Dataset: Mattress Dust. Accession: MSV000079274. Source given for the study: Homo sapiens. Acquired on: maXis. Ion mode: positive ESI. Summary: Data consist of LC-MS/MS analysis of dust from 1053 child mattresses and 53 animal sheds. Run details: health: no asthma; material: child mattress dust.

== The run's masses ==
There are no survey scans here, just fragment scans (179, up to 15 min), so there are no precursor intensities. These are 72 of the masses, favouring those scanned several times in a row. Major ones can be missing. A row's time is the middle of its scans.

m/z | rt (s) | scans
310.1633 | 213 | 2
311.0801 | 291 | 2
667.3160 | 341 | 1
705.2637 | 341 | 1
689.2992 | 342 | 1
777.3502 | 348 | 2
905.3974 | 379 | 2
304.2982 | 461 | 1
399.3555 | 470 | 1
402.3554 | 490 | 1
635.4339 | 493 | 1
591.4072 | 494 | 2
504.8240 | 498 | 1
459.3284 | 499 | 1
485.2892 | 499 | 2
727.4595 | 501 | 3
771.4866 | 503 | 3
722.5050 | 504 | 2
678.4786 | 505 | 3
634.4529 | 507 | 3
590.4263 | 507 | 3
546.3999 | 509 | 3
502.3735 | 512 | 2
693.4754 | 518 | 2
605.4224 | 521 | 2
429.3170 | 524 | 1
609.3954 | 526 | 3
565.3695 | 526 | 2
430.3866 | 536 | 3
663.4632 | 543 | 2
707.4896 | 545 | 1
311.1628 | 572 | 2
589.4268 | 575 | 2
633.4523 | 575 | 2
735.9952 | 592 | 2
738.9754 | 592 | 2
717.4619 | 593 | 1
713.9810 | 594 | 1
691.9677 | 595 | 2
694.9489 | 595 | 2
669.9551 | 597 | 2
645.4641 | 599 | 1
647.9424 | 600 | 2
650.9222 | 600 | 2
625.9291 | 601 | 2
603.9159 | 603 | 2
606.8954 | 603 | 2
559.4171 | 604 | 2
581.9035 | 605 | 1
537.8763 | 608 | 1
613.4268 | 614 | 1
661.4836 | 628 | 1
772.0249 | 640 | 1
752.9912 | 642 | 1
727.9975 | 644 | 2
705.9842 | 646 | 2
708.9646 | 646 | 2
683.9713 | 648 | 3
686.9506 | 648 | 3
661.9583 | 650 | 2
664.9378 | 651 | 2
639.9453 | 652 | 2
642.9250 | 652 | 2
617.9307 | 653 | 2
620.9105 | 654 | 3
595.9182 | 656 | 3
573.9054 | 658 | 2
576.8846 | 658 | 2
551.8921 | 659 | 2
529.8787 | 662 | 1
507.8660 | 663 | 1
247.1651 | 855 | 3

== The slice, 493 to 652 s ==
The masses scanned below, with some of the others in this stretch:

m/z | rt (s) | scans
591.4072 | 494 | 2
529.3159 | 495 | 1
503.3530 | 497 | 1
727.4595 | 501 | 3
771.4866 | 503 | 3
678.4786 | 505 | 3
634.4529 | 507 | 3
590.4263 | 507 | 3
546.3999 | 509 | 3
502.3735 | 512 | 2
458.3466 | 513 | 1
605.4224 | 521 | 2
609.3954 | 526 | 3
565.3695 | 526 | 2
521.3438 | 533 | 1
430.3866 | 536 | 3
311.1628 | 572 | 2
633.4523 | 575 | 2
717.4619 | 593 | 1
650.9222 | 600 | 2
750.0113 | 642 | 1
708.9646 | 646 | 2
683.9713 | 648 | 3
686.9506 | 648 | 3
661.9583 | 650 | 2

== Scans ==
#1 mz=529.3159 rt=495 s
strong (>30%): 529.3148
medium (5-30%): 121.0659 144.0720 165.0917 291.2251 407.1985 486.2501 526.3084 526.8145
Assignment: Best ion formula, uncertain: C29H46NaO7+. This ion alone may not settle the call.

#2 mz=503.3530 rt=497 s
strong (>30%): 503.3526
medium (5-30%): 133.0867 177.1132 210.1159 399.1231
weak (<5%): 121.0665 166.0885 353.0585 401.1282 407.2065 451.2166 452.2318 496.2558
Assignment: Best ion formula, uncertain: C25H52NaO8+. This ion alone may not settle the call.

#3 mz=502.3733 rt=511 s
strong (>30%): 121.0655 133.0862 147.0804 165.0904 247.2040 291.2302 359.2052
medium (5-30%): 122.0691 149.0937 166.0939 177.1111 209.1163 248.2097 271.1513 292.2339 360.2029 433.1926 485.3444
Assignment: Tentatively CCCCCCCCCc1ccc(OCCOCCOCCOCCOCCOCCO)cc1 or a related isomer (C27H48O7, [M+NH4]+). Class: Benzene and substituted derivatives.
Peak formulas, by exact mass: 485.3444 C27H49O7+ (loss of NH3); 360.2029 C17H30NO7+; 359.2052 C18H31O7+; 271.1513 C14H23O5+; 247.2040 C17H27O+; 209.1163 C12H17O3+; 165.0904 C10H13O2+; 147.0804 C10H11O+; 121.0655 C8H9O+
Ranked candidates for C27H48O7 [M+NH4]+: CCCCCCCCCc1ccc(OCCOCCOCCOCCOCCOCCO)cc1 (37%); CCCCCCC(C)(C)c1ccc(OCCOCCOCCOCCOCCOCCO)cc1 (29%); CCC(C)CCC(CC)c1ccc(OCCOCCOCCOCCOCCOCCO)cc1 (4%); other (30%)

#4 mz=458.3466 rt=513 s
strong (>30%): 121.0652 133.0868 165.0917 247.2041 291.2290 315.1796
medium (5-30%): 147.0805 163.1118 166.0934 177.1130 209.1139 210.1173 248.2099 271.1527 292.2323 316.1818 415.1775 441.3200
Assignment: C25H48NO6+; most likely C25H44O6 as [M+NH4]+. No structure assigned. A better scan would help confirm this.
Peak formulas, by exact mass: 441.3200 C25H45O6+ (loss of NH3); 315.1796 C16H27O6+; 271.1527 C14H23O5+; 247.2041 C17H27O+; 165.0917 C10H13O2+; 163.1118 C11H15O+; 147.0805 C10H11O+; 121.0652 C8H9O+
Ranked candidates for C25H44O6 [M+NH4]+: CCCCCCC(C)(C)c1ccc(OCCOCCOCCOCCOCCO)cc1 (17%); CCCCCCCCCc1ccc(OCCOCCOCCOCCOCCO)cc1 (9%); other (74%)

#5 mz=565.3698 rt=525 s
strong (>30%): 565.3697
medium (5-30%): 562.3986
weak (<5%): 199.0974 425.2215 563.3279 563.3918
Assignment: Best ion formula, uncertain: C30H54NaO8+. A better scan would help confirm this.

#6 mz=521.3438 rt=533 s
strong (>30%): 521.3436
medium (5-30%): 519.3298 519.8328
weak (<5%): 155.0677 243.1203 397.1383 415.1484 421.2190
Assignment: Best ion formula, uncertain: C28H50NaO7+. A better scan would help confirm this.

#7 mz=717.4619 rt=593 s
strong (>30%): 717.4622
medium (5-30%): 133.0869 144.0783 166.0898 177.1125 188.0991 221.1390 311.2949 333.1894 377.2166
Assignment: Best ion formula, uncertain: C34H70NO12S+. The selected precursor is its M+1 isotope peak.

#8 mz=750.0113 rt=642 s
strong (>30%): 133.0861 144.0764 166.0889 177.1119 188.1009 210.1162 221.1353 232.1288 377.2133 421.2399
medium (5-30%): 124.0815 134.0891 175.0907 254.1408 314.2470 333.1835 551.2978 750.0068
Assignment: Formula: undetermined. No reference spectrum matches.

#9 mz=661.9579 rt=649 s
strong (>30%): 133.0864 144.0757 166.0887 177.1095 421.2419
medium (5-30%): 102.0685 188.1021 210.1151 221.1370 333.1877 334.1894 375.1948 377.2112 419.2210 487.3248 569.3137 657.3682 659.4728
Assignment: Formula: undetermined. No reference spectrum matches.

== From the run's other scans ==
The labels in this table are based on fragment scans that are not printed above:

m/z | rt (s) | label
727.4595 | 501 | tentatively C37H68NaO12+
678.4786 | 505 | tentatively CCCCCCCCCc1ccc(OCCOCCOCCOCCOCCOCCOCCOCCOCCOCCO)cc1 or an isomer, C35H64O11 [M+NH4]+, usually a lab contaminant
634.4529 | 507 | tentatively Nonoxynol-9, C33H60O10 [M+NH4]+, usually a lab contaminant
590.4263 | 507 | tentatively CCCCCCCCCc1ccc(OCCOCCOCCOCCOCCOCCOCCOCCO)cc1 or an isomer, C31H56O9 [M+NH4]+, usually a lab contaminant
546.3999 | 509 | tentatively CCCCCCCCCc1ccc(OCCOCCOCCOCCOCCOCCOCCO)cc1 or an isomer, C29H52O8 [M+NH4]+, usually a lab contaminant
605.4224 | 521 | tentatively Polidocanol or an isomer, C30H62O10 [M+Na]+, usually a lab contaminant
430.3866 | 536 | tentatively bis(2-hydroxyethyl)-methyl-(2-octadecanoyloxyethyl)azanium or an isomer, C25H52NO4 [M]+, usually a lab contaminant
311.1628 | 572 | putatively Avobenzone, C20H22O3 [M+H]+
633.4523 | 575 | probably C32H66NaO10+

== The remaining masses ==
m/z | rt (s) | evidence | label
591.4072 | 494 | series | probably a PEG-type polymer or detergent, one of a series 44.026 Da apart in neutral mass
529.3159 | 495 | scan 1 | tentatively C29H46NaO7+
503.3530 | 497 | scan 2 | tentatively C25H52NaO8+, in a PEG-type series, so probably a contaminant
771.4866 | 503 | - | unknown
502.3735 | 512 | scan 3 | tentatively CCCCCCCCCc1ccc(OCCOCCOCCOCCOCCOCCO)cc1 or an isomer, C27H48O7 [M+NH4]+, usually a lab contaminant
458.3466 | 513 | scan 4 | probably C25H44O6 [M+NH4]+, in a PEG-type series, so probably a contaminant
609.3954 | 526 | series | probably a PEG-type polymer or detergent, one of a series 44.026 Da apart in neutral mass
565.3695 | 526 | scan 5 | tentatively C30H54NaO8+, in a PEG-type series, so probably a contaminant
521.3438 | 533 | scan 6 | tentatively C28H50NaO7+, in a PEG-type series, so probably a contaminant
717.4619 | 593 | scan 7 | perhaps an isotope peak of C34H70NO12S+
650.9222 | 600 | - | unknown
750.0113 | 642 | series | probably a PEG-type polymer or detergent, one of a series 44.026 Da apart in neutral mass
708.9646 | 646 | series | probably a PEG-type polymer or detergent, one of a series 44.026 Da apart in neutral mass
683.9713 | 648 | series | probably a PEG-type polymer or detergent, one of a series 44.026 Da apart in neutral mass
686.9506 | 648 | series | probably a PEG-type polymer or detergent, one of a series 44.026 Da apart in neutral mass
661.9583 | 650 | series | probably a PEG-type polymer or detergent, one of a series 44.026 Da apart in neutral mass